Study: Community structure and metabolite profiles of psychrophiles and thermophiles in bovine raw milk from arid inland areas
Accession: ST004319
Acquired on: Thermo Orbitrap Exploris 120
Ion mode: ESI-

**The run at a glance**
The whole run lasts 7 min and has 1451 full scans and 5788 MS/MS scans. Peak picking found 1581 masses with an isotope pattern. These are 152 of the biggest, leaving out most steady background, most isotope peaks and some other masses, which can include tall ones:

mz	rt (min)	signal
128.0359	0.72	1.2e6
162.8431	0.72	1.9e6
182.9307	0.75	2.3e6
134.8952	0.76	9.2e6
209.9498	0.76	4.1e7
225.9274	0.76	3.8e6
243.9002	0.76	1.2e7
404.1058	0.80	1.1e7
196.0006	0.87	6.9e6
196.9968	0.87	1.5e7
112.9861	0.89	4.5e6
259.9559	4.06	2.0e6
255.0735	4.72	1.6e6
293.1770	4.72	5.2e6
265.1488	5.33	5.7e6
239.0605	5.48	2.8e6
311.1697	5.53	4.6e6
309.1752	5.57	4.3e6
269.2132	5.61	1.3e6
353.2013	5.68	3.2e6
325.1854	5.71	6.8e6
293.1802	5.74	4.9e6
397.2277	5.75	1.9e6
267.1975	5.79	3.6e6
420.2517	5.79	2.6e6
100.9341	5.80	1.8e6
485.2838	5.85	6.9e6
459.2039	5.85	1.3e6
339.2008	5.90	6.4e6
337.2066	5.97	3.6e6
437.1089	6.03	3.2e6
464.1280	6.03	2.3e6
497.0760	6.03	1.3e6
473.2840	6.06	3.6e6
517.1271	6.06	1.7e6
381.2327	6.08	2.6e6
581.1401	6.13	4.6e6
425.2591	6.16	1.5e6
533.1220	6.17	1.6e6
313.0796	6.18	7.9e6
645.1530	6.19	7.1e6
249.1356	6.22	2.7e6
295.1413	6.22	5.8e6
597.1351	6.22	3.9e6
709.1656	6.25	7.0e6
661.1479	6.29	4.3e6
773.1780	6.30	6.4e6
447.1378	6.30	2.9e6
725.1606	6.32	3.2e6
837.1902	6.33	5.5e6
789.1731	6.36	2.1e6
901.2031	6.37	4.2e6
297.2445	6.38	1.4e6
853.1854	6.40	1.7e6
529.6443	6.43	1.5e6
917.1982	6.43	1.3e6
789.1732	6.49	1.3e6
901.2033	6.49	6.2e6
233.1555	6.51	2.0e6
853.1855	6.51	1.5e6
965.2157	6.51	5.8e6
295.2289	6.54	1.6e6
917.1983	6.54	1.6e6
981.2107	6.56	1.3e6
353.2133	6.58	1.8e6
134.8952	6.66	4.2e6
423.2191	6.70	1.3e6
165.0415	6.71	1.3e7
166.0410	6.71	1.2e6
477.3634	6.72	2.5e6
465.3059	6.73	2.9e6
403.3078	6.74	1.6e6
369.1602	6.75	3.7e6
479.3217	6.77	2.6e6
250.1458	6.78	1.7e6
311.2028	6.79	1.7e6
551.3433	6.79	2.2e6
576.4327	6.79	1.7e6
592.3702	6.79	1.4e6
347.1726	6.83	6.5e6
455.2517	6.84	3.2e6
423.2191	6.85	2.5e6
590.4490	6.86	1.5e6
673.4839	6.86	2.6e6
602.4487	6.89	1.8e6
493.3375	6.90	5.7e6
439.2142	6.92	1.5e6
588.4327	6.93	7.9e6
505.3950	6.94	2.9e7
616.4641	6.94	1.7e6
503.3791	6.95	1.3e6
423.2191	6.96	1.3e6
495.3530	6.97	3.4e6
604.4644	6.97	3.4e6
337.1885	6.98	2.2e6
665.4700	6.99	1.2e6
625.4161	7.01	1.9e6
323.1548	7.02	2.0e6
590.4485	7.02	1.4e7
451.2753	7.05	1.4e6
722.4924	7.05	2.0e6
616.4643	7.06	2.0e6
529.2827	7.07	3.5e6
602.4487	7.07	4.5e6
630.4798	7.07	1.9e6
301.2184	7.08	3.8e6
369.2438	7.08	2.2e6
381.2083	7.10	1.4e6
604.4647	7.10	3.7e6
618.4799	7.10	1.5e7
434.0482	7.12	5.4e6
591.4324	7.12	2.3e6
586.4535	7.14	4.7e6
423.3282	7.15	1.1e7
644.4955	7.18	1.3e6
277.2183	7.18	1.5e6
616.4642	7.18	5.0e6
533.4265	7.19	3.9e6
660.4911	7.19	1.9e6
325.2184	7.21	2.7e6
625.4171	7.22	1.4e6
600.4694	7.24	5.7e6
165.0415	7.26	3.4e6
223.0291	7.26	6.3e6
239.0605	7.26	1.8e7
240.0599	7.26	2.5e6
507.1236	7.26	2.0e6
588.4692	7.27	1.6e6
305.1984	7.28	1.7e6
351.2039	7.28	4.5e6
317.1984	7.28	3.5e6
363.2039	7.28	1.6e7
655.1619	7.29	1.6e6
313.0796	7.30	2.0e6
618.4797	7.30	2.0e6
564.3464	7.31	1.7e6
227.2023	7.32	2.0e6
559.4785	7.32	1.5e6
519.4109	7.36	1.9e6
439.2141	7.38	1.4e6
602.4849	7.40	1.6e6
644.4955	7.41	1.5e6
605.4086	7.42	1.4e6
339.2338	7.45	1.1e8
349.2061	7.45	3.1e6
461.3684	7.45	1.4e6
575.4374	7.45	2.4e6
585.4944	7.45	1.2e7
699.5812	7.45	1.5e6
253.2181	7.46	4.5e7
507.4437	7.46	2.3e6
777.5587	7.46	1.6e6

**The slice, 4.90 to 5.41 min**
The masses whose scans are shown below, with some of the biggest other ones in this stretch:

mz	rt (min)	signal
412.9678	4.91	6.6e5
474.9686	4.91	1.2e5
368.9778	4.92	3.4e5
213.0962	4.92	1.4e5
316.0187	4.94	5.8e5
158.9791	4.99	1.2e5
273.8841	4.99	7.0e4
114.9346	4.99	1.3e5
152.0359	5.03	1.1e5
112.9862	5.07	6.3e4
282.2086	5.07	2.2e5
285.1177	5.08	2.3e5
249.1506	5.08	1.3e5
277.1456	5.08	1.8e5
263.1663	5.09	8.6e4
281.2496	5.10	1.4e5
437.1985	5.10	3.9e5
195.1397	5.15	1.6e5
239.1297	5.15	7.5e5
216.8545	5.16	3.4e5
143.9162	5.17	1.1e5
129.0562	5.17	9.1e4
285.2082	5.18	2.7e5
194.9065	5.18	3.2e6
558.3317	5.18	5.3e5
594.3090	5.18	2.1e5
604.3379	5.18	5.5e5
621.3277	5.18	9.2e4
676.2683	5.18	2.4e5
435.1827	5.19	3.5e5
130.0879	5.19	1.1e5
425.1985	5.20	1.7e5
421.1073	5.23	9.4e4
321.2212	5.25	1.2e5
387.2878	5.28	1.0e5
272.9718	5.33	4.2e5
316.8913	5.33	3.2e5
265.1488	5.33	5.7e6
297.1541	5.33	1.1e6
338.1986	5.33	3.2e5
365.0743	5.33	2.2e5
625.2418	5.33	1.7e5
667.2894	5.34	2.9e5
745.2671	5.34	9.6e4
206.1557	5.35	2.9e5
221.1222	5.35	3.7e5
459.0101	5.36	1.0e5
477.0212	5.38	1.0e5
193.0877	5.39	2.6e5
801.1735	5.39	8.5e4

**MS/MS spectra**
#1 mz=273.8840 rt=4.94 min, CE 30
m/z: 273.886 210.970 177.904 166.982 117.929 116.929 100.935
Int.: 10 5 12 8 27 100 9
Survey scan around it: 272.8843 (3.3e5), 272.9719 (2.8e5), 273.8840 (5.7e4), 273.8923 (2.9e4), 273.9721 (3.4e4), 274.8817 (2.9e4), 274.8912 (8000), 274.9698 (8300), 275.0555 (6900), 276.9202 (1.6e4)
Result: Reads as inorganic or metal-containing ion. (p = 0.80) The spectrum may be mixed.

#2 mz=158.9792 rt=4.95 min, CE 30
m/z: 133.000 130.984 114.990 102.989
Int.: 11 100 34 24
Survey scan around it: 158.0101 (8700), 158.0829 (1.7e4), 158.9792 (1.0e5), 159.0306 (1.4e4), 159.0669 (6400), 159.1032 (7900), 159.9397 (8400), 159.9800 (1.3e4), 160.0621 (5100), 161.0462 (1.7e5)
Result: Probably not a sample metabolite as such: magnesium adduct ion, MgC3H3O6-. (p = 0.86)

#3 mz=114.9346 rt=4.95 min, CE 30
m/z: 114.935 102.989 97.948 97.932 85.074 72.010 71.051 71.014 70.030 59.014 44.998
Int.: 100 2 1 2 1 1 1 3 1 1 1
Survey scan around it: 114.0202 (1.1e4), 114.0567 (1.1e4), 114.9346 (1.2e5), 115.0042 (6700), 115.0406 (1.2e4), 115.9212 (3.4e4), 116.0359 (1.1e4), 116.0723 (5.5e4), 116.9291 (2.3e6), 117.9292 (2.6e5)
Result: Formula: undetermined. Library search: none.

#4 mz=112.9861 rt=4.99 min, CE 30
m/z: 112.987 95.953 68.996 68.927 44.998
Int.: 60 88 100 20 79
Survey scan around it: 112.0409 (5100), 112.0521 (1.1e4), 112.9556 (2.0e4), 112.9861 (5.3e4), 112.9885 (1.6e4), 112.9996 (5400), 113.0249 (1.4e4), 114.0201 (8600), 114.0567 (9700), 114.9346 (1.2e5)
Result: Tentatively Trifluoroacetic acid, O=C(O)C(F)(F)F (C2HF3O2, [M-H]-). The spectrum may be mixed.

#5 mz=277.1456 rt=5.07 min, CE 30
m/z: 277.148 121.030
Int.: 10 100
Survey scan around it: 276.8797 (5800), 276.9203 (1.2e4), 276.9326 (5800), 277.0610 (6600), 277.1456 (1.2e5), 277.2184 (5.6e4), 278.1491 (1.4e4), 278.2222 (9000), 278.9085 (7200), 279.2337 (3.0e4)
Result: Likely formula C16H22O4 ([M-H]-, ion C16H21O4-). (p = 0.99).
Candidates for C16H22O4 [M-H]-, with the chance of each: Mono(2-ethylhexyl) terephthalate, CCCCC(CC)COC(=O)c1ccc(C(=O)O)cc1 7%; 3-(2-ethylhexoxycarbonyl)benzoic acid, CCCCC(CC)COC(=O)c1cccc(C(=O)O)c1 5%; other 88%
Assigned peaks: 121.030 C7H5O2- (C9H16O2 lost); 277.148 C16H21O4- precursor

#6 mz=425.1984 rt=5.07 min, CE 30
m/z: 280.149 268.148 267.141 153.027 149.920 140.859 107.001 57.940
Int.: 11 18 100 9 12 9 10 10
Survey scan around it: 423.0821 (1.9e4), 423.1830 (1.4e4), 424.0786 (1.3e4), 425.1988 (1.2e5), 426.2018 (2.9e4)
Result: Ion formula probably C25H29O6-. (p = 0.77).
Assigned peaks: 267.141 C18H19O2- (C7H10O4 lost); 268.148 C18H20O2-•; 280.149 C19H20O2-•

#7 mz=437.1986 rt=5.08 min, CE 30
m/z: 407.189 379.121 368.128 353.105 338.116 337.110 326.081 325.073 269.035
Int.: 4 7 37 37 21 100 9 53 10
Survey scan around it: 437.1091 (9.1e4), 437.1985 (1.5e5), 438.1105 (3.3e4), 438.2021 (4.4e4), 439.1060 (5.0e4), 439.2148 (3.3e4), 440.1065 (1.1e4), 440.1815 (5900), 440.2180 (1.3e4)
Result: Likely formula C26H30O6 ([M-H]-, ion C26H29O6-). (p = 0.98).
Candidates for C26H30O6 [M-H]-, with the chance of each: COC1Oc2ccc(CC=C(C)C)c(O)c2C(=O)c2c(O)cc(C)c(OCC=C(C)C)c21 21%; other 79%
Assigned peaks: 325.073 C18H13O6- (C8H16 lost); 337.110 C20H17O5- (C6H12O lost); 353.105 C20H17O6- (C6H12 lost); 368.128 C21H20O6-•; 379.121 C22H19O6- (C4H10 lost); 407.189 C25H27O5- (CH2O lost)

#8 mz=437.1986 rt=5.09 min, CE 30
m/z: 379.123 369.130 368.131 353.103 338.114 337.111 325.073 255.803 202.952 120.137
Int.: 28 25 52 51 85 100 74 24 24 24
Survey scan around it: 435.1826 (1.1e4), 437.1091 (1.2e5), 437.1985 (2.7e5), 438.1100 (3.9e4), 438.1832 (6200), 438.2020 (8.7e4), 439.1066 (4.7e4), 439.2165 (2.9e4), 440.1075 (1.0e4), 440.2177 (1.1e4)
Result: Ion formula C26H29O6-; adduct and structure open. A better scan would help confirm this.

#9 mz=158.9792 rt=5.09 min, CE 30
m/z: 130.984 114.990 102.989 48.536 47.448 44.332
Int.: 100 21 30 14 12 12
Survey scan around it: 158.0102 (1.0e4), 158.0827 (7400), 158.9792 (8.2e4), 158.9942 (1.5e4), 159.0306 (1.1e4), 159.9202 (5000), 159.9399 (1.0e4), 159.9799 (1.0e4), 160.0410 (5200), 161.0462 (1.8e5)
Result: Probably not a sample metabolite as such: magnesium adduct ion, MgC3H3O6-. (p = 0.86)

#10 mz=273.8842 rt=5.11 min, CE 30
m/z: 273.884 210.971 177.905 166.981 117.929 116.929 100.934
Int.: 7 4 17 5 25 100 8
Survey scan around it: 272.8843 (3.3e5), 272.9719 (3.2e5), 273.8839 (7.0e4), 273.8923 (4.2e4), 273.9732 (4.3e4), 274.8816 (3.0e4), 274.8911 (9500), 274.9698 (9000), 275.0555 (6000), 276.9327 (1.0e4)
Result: Reads as inorganic or metal-containing ion. (p = 0.80) The spectrum may be mixed.

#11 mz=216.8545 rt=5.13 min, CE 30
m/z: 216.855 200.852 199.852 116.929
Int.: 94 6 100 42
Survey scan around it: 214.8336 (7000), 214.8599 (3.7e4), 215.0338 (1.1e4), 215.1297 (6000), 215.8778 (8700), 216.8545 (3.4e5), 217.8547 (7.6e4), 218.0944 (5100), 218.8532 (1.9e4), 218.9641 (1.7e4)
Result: Reads as inorganic or metal-containing ion. (p = 0.80)

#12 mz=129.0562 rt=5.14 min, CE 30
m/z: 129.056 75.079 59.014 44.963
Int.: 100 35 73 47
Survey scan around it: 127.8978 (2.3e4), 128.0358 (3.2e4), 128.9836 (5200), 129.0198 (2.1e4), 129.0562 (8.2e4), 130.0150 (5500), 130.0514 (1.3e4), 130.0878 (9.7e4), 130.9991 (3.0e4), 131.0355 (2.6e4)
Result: Ion formula C6H9O3-; adduct and structure open.

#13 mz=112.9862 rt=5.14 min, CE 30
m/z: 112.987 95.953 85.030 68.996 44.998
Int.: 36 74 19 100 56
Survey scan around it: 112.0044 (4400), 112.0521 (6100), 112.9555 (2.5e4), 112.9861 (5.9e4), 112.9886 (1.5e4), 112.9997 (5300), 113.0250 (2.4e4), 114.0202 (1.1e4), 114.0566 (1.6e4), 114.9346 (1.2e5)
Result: Tentatively Trifluoroacetic acid, O=C(O)C(F)(F)F (C2HF3O2, [M-H]-). The spectrum may be mixed.

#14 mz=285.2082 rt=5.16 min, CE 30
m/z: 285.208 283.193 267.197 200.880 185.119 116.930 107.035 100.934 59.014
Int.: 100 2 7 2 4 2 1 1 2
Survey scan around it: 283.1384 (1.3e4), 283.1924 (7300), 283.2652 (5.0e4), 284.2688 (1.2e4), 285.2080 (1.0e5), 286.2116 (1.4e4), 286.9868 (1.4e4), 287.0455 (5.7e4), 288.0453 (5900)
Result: Likely formula C16H30O4 ([M-H]-, ion C16H29O4-). (p = 0.92).
Assigned peaks: 59.014 C2H3O2-; 107.035 C3H7O4- (C13H22 lost); 185.119 C10H17O3- (C6H12O lost); 267.197 C16H27O3- (H2O lost); 285.208 C16H29O4- precursor

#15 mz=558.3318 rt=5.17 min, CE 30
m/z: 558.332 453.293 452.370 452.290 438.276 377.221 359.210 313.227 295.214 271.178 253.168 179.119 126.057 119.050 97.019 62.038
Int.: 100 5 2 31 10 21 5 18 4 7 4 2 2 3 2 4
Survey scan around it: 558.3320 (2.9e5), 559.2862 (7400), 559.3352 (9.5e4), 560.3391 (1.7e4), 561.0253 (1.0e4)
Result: Ion formula probably C29H44N5O6-. (p = 0.61).
Assigned peaks: 119.050 C8H7O-; 126.057 C6H8NO2-; 179.119 C10H15N2O-; 253.168 C12H21N4O2-; 271.178 C12H23N4O3-; 359.210 C19H27N4O3- (C10H17NO3 lost); 377.221 C19H29N4O4- (C10H15NO2 lost); 438.276 C26H36N3O3- (C3H8N2O3 lost); 452.290 C22H38N5O5- (C7H6O lost); 558.332 C29H44N5O6- precursor

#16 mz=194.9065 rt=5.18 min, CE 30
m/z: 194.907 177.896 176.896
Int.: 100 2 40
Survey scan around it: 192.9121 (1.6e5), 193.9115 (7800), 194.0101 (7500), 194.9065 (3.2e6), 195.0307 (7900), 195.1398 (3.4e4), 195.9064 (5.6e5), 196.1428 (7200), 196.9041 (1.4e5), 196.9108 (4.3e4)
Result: Reads as inorganic or metal-containing ion. (p = 0.80)

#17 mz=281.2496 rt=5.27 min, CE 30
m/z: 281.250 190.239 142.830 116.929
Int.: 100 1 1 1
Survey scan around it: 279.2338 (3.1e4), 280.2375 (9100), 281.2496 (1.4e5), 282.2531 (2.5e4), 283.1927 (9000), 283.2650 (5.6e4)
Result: Ion formula C18H33O2-; adduct and structure open. Possibly formed in the source.

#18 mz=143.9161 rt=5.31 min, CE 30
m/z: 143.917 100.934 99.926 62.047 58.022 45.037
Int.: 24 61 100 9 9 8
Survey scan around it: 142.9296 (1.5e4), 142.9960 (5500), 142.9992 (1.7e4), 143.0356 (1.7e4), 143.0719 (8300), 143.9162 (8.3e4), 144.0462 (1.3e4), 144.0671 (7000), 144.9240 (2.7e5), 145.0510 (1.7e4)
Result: Reads as inorganic or metal-containing ion. (p = 0.65)

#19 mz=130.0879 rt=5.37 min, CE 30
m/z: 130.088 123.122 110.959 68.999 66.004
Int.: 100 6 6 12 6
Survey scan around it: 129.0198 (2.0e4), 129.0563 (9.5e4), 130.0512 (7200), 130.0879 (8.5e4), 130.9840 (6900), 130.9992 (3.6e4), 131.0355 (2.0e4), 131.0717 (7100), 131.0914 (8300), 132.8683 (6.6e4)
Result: Likely formula C6H13NO2 ([M-H]-, ion C6H12NO2-).

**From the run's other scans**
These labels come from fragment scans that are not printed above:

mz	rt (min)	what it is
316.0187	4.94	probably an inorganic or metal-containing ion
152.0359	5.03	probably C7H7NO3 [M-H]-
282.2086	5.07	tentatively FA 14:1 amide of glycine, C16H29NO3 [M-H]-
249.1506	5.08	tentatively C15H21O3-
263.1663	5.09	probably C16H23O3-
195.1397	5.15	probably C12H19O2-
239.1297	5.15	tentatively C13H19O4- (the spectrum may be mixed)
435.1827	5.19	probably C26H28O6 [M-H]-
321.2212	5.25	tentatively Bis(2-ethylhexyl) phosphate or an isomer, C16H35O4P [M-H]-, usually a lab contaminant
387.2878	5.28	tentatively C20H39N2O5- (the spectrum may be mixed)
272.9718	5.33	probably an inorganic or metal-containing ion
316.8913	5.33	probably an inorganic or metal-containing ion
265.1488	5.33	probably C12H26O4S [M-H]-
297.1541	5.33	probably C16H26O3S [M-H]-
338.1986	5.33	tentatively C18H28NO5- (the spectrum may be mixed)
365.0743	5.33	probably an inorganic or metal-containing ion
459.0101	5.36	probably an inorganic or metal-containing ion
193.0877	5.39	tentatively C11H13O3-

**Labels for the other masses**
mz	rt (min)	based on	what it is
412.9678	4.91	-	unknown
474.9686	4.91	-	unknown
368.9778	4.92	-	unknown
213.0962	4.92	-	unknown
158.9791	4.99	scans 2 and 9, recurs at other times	probably a magnesium adduct ion (perhaps background, or a peak's tail)
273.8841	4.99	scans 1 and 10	probably an inorganic or metal-containing ion
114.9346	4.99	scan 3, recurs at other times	unknown (perhaps background, or a peak's tail)
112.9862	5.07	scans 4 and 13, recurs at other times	tentatively Trifluoroacetic acid, C2HF3O2 [M-H]- (the spectrum may be mixed), usually a lab contaminant (perhaps background, or a peak's tail)
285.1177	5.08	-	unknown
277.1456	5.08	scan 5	probably C16H22O4 [M-H]-
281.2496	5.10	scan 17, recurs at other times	probably C18H33O2- (perhaps background, or a peak's tail)
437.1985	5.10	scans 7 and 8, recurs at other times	probably C26H30O6 [M-H]- (perhaps background, or a peak's tail)
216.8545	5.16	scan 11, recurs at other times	probably an inorganic or metal-containing ion (perhaps background, or a peak's tail)
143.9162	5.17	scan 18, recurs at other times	probably an inorganic or metal-containing ion (perhaps background, or a peak's tail)
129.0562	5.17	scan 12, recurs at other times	probably C6H9O3- (perhaps background, or a peak's tail)
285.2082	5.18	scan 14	probably C16H30O4 [M-H]-
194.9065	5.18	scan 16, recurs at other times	probably an inorganic or metal-containing ion (perhaps background, or a peak's tail)
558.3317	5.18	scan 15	tentatively C29H44N5O6-, which with 604.3379, 594.3090 and 621.3277 fits [M-H]- of C29H45N5O6
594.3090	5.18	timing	probably [M+Cl]- of the molecule that gives 558.3317 (tentatively C29H45N5O6)
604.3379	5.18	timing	probably [M+HCOO]- of the molecule that gives 558.3317 (tentatively C29H45N5O6)
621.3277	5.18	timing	probably [M+NO3]- of the molecule that gives 558.3317 (tentatively C29H45N5O6)
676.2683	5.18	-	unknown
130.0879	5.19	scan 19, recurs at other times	probably C6H13NO2 [M-H]- (perhaps background, or a peak's tail)
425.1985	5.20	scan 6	tentatively C25H29O6-
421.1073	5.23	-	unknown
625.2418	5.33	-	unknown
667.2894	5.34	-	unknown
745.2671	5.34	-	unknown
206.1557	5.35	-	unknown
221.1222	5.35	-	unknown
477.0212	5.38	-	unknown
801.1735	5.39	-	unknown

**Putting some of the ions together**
- At 5.18 min, 4 masses probably come from one molecule, C29H45N5O6: 558.3317 [M-H]-, 604.3379 [M+HCOO]-, 594.3090 [M+Cl]- and 621.3277 [M+NO3]-.